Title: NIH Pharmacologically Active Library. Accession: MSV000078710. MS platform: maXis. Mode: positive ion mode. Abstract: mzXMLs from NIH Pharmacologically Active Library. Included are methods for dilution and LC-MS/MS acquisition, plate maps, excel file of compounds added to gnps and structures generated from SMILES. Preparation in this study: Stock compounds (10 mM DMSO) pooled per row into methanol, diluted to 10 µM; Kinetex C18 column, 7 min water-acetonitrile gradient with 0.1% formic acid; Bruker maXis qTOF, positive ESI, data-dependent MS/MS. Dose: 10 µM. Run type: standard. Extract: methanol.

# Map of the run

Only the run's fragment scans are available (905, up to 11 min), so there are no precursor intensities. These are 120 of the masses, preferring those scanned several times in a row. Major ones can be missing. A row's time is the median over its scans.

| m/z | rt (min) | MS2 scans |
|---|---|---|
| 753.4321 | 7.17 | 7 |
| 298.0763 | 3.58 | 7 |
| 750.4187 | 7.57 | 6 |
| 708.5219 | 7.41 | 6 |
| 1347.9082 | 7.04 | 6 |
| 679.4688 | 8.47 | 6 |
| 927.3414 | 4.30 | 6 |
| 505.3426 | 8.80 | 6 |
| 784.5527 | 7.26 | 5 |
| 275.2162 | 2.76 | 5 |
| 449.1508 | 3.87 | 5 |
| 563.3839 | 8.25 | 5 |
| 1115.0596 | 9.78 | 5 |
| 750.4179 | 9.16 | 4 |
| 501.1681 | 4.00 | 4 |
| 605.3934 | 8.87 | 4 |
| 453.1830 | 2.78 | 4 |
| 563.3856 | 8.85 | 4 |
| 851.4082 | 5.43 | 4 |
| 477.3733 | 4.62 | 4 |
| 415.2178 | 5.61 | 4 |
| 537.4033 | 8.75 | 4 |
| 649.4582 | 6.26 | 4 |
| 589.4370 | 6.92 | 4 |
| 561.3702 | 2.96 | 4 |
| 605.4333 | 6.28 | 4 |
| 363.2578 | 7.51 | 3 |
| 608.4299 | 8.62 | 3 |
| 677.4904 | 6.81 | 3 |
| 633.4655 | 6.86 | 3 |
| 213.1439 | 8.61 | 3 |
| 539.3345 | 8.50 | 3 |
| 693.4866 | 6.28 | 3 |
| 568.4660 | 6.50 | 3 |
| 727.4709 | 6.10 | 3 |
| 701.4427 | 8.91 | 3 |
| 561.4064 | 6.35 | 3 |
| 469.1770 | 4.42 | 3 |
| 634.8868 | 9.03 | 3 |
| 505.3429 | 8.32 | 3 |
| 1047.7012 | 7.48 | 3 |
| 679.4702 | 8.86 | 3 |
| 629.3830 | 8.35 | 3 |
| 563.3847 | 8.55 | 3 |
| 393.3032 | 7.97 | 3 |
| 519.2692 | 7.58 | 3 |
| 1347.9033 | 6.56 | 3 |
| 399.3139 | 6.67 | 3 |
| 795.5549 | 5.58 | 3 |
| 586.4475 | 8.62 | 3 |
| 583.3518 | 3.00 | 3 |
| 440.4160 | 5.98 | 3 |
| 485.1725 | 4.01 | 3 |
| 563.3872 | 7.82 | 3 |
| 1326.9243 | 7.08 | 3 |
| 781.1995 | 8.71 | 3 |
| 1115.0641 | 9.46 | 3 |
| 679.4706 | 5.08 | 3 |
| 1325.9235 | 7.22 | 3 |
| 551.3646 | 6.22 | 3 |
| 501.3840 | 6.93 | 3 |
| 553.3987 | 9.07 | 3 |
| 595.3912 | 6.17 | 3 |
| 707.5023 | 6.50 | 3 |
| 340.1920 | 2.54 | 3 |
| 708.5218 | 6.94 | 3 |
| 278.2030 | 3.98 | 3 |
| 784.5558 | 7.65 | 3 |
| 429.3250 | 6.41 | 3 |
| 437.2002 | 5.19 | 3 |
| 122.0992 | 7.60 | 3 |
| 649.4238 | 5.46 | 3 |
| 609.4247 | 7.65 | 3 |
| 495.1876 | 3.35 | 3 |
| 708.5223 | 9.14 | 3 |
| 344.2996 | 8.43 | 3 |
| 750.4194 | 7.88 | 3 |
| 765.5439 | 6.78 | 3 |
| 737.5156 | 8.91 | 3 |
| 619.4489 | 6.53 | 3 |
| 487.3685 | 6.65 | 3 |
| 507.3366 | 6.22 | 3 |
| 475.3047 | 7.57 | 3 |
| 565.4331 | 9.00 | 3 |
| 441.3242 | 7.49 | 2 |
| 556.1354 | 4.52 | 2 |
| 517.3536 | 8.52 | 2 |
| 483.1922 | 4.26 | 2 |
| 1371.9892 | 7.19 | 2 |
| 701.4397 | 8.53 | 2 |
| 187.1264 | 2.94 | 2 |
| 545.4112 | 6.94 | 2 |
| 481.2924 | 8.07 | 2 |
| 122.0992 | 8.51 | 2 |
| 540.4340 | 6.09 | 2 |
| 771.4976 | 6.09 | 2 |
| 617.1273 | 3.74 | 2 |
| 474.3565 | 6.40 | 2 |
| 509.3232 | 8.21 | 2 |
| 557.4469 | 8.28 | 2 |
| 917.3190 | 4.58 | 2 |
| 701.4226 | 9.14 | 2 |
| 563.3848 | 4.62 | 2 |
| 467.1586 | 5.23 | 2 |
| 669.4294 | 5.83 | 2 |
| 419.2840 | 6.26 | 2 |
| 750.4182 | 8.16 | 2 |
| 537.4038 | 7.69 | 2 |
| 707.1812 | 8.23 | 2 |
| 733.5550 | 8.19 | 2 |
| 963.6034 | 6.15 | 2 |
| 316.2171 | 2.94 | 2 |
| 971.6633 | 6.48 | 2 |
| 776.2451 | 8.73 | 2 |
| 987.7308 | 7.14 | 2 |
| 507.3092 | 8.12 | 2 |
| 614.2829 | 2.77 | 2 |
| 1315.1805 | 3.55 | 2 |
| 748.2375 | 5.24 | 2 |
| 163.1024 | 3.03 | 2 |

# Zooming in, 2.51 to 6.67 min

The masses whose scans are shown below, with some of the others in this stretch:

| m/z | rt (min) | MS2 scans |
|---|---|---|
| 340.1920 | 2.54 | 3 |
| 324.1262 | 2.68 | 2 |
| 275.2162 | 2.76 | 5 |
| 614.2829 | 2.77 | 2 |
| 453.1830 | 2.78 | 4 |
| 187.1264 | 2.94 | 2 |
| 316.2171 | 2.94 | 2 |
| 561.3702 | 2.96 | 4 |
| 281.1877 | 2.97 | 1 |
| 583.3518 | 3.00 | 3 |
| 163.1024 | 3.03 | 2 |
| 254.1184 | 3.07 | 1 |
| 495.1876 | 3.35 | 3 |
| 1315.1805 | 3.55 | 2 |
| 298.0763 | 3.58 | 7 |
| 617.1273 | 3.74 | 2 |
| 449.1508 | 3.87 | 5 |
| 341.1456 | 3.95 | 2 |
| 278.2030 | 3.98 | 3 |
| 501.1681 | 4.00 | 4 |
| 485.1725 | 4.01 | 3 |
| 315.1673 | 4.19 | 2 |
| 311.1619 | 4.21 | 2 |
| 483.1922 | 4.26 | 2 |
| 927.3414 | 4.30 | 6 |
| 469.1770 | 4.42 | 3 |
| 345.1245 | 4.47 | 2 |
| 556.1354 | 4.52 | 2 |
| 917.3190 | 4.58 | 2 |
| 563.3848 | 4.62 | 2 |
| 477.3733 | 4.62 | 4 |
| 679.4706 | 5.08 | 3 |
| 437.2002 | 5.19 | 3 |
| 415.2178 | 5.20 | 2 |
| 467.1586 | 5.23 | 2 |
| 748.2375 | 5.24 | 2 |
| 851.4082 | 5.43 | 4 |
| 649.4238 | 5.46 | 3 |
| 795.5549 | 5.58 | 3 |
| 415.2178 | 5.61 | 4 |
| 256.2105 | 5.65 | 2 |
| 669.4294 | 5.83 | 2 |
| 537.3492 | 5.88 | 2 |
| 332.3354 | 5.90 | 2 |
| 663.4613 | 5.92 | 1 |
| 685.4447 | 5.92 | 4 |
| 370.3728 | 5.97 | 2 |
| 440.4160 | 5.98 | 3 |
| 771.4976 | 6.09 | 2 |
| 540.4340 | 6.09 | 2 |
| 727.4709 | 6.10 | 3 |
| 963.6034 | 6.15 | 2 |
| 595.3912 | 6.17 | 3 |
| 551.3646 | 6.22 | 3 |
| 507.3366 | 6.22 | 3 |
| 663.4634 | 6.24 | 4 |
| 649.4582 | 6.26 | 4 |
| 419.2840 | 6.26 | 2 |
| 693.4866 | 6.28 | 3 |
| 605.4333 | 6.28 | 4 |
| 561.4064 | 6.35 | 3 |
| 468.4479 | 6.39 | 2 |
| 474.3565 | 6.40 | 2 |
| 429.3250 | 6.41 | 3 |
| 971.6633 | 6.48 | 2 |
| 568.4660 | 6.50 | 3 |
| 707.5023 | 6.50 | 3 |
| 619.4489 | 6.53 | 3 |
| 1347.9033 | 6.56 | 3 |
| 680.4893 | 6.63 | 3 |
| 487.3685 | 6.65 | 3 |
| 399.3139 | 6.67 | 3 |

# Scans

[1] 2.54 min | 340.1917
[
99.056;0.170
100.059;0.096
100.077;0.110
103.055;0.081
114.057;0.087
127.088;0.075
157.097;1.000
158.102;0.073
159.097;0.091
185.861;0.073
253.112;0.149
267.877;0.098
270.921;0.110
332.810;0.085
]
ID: [M+H]+ of C16H25N3O5; best candidate, uncertain: Xamoterol, O=C(NCCNCC(O)COc1ccc(O)cc1)N1CCOCC1.
Annotated peaks: m/z 99.056 C4H7N2O+; m/z 100.077 C5H10NO+; m/z 103.055 C8H7+; m/z 127.088 C6H11N2O+; m/z 157.097 C7H13N2O2+
Structure candidates for C16H25N3O5 [M+H]+, most likely first: Xamoterol, O=C(NCCNCC(O)COc1ccc(O)cc1)N1CCOCC1 58%; not listed 42%

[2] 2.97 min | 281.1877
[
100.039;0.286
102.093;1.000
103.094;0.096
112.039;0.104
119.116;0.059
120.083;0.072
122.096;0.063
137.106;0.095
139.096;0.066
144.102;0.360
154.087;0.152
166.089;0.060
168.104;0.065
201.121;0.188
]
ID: [M+H]+ of C15H24N2O3; a weak lead is Mefexamide, CCN(CC)CCNC(=O)COc1ccc(OC)cc1 or something close to it. This scan alone may not settle the call.
Annotated peaks: m/z 100.039 C4H6NO2+; m/z 102.093 C5H12NO+; m/z 112.039 C5H6NO2+; m/z 119.116 C5H15N2O+; m/z 122.096 C8H12N+; m/z 137.106 C8H13N2+; m/z 144.102 C7H14NO2+; m/z 154.087 C8H12NO2+; m/z 201.121 C9H17N2O3+ (loss of C6H8)
Structure candidates for C15H24N2O3 [M+H]+, most likely first: Mefexamide, CCN(CC)CCNC(=O)COc1ccc(OC)cc1 38%; not listed 62%

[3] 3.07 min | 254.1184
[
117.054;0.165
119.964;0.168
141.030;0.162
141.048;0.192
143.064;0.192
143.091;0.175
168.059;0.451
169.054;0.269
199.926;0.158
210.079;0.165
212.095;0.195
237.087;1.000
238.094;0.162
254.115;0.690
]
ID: [M+H]+ of C12H11N7: Triamterene, Nc1nc(N)c2nc(-c3ccccc3)c(N)nc2n1. Much of the strong signal is not assigned to this ion.

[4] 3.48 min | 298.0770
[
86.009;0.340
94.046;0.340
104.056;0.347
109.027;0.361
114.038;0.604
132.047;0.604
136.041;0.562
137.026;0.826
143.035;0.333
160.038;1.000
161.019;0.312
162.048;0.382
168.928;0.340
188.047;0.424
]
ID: Tentative composition C15H18Cl2NO+. Possibly formed in the source. Much of the strong signal is not assigned to this ion.

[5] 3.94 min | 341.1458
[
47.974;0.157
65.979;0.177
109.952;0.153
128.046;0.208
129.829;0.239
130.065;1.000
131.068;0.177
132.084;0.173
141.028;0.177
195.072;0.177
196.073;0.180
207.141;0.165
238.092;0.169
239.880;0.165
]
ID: Tentative composition C20H22ClN2O+. This scan alone may not settle the call. Much of the strong signal is not assigned to this ion.

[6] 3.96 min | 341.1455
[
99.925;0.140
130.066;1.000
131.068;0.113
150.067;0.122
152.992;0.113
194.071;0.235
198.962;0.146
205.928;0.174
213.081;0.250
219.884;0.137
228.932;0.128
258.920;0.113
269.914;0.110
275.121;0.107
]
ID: Tentative composition C20H22ClN2O+. This scan alone may not settle the call. Much of the strong signal is not assigned to this ion.

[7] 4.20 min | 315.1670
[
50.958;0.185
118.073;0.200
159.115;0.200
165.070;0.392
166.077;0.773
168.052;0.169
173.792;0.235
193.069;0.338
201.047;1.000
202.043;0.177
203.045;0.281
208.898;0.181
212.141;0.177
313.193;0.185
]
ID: Reads as calcium adduct ion (CaC18H27O2+). This scan alone may not settle the call.

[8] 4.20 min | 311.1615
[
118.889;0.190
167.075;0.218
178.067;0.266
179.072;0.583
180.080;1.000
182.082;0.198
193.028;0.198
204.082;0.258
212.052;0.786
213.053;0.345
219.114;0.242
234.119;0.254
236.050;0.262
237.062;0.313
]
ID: [M+H]+ of C19H22N2S; best candidate, uncertain: Pecazine, CN1CCCC(CN2c3ccccc3Sc3ccccc32)C1.
Annotated peaks: m/z 180.080 C13H10N+; m/z 212.052 C13H10NS+ (loss of C6H13N); m/z 219.114 C17H15+ (loss of C2H8N2S)
Structure candidates for C19H22N2S [M+H]+, most likely first: Pecazine, CN1CCCC(CN2c3ccccc3Sc3ccccc32)C1 58%; not listed 42%

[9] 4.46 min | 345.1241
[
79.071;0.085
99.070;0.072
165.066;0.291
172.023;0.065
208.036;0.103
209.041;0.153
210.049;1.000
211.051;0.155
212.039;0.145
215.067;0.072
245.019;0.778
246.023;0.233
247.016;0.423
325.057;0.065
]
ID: Tentative composition C19H18N2NaO3+. Another ion of the same compound would help confirm this. Much of the strong signal is not assigned to this ion.

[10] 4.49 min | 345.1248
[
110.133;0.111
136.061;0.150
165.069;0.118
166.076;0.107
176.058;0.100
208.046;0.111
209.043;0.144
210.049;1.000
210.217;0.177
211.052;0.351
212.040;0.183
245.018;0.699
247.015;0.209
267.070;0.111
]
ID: Tentative composition C19H18N2NaO3+. Another ion of the same compound would help confirm this. Much of the strong signal is not assigned to this ion.

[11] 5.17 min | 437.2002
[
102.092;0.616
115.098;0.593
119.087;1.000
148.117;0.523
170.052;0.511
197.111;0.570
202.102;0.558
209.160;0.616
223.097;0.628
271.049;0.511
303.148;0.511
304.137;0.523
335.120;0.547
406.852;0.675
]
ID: Tentative composition C24H31ClN2NaO2+. Another ion of the same compound would help confirm this.

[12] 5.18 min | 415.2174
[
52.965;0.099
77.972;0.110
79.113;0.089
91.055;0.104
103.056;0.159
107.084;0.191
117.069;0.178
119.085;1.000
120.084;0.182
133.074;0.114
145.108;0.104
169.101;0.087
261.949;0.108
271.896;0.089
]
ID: Tentative composition C24H32ClN2O2+. This scan alone may not settle the call.
Annotated peaks: m/z 91.055 C7H7+; m/z 107.084 C8H11+; m/z 117.069 C9H9+; m/z 119.085 C9H11+; m/z 133.074 C8H9N2+; m/z 169.101 C13H13+

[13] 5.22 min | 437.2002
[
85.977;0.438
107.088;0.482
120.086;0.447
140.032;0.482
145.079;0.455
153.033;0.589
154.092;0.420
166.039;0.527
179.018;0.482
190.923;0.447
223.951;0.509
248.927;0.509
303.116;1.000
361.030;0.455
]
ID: Tentative composition C24H31ClN2NaO2+. Another ion of the same compound would help confirm this.

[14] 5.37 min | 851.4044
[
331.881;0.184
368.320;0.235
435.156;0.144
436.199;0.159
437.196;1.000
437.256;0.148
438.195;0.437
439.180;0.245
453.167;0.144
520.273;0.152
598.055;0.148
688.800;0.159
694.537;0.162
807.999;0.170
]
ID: Tentative composition C48H60NaO12+. This scan alone may not settle the call.
Annotated peaks: m/z 437.256 C24H37O7+

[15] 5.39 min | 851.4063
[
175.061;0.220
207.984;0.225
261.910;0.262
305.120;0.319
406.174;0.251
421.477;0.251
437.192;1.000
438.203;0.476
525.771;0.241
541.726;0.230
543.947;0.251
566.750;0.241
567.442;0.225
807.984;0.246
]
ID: Tentative composition C48H60NaO12+. This scan alone may not settle the call. Much of the strong signal is not assigned to this ion.

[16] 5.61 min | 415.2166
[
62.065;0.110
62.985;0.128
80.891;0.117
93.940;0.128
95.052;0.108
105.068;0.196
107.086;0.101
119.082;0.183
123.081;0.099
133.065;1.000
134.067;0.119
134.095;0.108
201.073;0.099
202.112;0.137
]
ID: Tentative composition C24H31O6+. This scan alone may not settle the call.
Annotated peaks: m/z 105.068 C8H9+; m/z 107.086 C8H11+; m/z 123.081 C8H11O+; m/z 133.065 C9H9O+; m/z 201.073 C9H13O5+

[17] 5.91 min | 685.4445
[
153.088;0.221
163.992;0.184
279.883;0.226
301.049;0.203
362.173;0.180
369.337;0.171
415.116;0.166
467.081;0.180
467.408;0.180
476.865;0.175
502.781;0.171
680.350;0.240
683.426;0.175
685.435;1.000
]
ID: Tentative composition C42H63NaO4P+. Another ion of the same compound would help confirm this.

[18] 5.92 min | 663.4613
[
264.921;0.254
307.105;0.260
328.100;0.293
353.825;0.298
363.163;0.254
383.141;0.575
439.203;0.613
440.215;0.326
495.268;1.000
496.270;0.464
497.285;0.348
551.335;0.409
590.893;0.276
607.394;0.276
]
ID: Tentative composition C42H64O4P+. This scan alone may not settle the call.

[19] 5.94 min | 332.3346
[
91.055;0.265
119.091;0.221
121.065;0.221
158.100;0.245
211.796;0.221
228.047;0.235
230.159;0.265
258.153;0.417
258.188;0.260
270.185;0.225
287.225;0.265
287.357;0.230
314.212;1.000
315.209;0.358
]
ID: Tentative composition C23H42N+. This scan alone may not settle the call. Much of the strong signal is not assigned to this ion.

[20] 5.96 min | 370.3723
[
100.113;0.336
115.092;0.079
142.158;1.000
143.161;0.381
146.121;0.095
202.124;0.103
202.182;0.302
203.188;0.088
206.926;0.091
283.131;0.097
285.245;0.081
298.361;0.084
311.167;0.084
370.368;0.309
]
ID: Tentative composition C23H48NO2+. This scan alone may not settle the call.
Annotated peaks: m/z 100.113 C6H14N+; m/z 142.158 C9H20N+; m/z 202.182 C11H24NO2+; m/z 370.368 precursor

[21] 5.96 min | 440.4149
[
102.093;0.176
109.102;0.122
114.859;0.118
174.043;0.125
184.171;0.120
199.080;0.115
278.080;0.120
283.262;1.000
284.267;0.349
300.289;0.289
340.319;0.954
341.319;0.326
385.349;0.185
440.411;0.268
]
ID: C27H54NO3+; most likely C27H53NO3 as [M+H]+. No structure assigned. This scan alone may not settle the call.
Annotated peaks: m/z 109.102 C8H13+; m/z 283.262 C18H35O2+; m/z 300.289 C18H38NO2+; m/z 340.319 C21H42NO2+; m/z 341.319 C25H41+; m/z 440.411 precursor
Structure candidates for C27H53NO3 [M+H]+, most likely first: CCCCCCCCCCCCCCCC(=O)OCCN1C(C)(C)CC(O)CC1(C)C (in silico) 15%; not listed 85%

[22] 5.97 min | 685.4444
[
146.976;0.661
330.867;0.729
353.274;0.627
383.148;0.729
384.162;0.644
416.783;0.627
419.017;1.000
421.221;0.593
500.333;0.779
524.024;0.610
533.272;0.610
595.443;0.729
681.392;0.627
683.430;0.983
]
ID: Tentative composition C42H63NaO4P+. Another ion of the same compound would help confirm this. Much of the strong signal is not assigned to this ion.

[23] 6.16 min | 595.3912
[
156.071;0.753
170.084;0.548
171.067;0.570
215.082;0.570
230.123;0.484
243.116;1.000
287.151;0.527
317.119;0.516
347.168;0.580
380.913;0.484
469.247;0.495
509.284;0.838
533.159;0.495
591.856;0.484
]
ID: Tentative composition C33H55O9+. This scan alone may not settle the call.

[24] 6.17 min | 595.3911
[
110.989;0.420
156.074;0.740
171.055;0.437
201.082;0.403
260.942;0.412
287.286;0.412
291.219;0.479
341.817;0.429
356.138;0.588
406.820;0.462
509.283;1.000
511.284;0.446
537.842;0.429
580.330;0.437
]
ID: Tentative composition C33H55O9+. This scan alone may not settle the call.

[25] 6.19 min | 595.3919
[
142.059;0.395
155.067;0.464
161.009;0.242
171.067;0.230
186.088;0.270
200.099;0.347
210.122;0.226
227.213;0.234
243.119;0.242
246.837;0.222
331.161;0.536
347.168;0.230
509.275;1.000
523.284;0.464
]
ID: Tentative composition C33H55O9+. This scan alone may not settle the call.

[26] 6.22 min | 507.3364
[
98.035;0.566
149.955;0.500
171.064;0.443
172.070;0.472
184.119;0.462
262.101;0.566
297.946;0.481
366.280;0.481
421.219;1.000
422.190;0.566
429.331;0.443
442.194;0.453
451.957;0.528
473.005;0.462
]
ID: Tentative composition C29H47O7+. This scan alone may not settle the call.

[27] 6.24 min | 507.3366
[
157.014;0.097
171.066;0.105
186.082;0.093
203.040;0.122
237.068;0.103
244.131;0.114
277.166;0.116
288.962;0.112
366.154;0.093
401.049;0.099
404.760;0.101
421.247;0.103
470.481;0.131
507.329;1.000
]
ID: Tentative composition C29H47O7+. This scan alone may not settle the call.

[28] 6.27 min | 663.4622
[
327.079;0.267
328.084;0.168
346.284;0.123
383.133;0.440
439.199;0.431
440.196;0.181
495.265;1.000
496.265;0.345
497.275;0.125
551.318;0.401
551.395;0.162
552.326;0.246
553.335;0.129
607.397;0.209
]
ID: Tentative composition C42H64O4P+. This scan alone may not settle the call.

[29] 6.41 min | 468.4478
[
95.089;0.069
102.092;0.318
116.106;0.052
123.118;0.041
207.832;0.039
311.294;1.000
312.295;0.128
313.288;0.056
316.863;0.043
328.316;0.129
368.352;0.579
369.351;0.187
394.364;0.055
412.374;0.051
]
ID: [M+H]+ of C29H57NO3; a weak lead is CCCCCCCCCCCCCCCCCC(=O)OCCN1C(C)(C)CC(O)CC1(C)C or something close to it.
Annotated peaks: m/z 102.092 C5H12NO+; m/z 116.106 C6H14NO+; m/z 123.118 C9H15+; m/z 311.294 C20H39O2+; m/z 368.352 C23H46NO2+; m/z 369.351 C27H45+; m/z 394.364 C25H48NO2+ (loss of C4H10O); m/z 412.374 C25H50NO3+ (loss of C4H8)

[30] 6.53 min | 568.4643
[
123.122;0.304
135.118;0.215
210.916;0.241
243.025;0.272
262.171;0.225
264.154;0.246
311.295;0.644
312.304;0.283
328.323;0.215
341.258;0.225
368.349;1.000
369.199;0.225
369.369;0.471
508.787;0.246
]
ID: Tentative composition C33H62NO6+. This scan alone may not settle the call.

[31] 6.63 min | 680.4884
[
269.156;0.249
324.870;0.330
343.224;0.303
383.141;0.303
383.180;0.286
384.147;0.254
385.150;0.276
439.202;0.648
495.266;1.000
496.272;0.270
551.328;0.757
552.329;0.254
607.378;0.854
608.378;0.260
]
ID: Tentative composition C42H67NO4P+. Another ion of the same compound would help confirm this.

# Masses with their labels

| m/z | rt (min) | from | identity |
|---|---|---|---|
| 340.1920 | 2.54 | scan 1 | tentatively Xamoterol, C16H25N3O5 [M+H]+ |
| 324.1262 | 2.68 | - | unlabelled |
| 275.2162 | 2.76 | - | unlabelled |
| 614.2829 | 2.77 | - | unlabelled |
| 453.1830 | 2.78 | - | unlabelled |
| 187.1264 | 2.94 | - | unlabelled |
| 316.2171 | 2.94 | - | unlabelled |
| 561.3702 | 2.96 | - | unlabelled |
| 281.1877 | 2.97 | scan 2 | tentatively Mefexamide or an isomer, C15H24N2O3 [M+H]+ |
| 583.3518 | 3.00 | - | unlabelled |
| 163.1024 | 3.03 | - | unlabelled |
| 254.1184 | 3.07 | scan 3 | likely Triamterene, C12H11N7 [M+H]+ (the spectrum may be mixed) |
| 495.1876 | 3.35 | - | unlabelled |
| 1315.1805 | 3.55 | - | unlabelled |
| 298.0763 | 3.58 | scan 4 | tentatively C15H18Cl2NO+ (the spectrum may be mixed) |
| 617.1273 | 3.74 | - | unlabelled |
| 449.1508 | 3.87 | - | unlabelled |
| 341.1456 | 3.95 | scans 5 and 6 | tentatively C20H22ClN2O+ (the spectrum may be mixed) |
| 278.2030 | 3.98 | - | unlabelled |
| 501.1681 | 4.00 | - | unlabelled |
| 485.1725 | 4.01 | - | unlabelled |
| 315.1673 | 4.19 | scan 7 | probably a calcium adduct ion |
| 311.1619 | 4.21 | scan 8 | tentatively Pecazine, C19H22N2S [M+H]+ |
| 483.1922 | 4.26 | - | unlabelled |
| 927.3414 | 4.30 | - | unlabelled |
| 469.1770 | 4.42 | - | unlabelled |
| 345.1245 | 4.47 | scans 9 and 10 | tentatively C19H18N2NaO3+ (the spectrum may be mixed) |
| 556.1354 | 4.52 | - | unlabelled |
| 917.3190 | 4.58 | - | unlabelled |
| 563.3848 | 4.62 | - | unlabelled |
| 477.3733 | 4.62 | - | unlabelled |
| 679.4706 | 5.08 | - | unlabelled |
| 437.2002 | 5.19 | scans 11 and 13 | tentatively C24H31ClN2NaO2+ |
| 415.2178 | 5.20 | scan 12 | tentatively C24H32ClN2O2+ |
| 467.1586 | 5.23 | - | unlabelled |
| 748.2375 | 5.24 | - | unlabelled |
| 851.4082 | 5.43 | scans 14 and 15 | tentatively C48H60NaO12+ |
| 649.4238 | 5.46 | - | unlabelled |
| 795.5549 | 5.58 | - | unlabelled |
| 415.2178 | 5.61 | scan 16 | tentatively C24H31O6+ |
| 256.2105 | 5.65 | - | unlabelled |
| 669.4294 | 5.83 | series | probably a PEG-type polymer or detergent, one of a series with steps of C2H4O |
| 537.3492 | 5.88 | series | probably a PEG-type polymer or detergent, one of a series with steps of C2H4O |
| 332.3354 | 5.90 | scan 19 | tentatively C23H42N+ (the spectrum may be mixed) |
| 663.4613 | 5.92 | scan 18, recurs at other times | tentatively C42H64O4P+ (perhaps background, or a peak's tail) |
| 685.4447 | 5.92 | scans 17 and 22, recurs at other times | tentatively C42H63NaO4P+ (perhaps background, or a peak's tail) |
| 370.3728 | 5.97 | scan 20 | tentatively C23H48NO2+ |
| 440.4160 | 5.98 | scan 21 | probably C27H53NO3 [M+H]+ |
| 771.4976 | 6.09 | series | probably a PEG-type polymer or detergent, one of a series with steps of C2H4O |
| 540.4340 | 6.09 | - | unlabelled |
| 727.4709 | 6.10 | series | probably a PEG-type polymer or detergent, one of a series with steps of C2H4O |
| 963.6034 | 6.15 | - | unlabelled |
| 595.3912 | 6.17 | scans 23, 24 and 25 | tentatively C33H55O9+, in a PEG-type series, so probably a contaminant |
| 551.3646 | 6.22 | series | probably a PEG-type polymer or detergent, one of a series with steps of C2H4O |
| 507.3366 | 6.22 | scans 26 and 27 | tentatively C29H47O7+, in a PEG-type series, so probably a contaminant |
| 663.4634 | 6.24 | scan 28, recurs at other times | tentatively C42H64O4P+ (perhaps background, or a peak's tail) |
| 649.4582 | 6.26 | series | probably a PEG-type polymer or detergent, one of a series with steps of C2H4O |
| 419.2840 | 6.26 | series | probably a PEG-type polymer or detergent, one of a series with steps of C2H4O |
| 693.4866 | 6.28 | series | probably a PEG-type polymer or detergent, one of a series with steps of C2H4O |
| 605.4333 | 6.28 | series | probably a PEG-type polymer or detergent, one of a series with steps of C2H4O |
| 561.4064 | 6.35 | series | probably a PEG-type polymer or detergent, one of a series with steps of C2H4O |
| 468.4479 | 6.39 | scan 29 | tentatively CCCCCCCCCCCCCCCCCC(=O)OCCN1C(C)(C)CC(O)CC1(C)C or an isomer, C29H57NO3 [M+H]+, usually a lab contaminant |
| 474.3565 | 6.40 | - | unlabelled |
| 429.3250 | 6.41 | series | probably a PEG-type polymer or detergent, one of a series with steps of C2H4O |
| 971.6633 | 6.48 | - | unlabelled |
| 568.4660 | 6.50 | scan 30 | tentatively C33H62NO6+ |
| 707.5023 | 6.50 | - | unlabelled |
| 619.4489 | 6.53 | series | probably a PEG-type polymer or detergent, one of a series with steps of C2H4O |
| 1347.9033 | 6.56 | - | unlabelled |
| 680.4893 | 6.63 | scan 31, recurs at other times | tentatively C42H67NO4P+ (perhaps background, or a peak's tail) |
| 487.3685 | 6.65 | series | probably a PEG-type polymer or detergent, one of a series with steps of C2H4O |
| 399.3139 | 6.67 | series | probably a PEG-type polymer or detergent, one of a series with steps of C2H4O |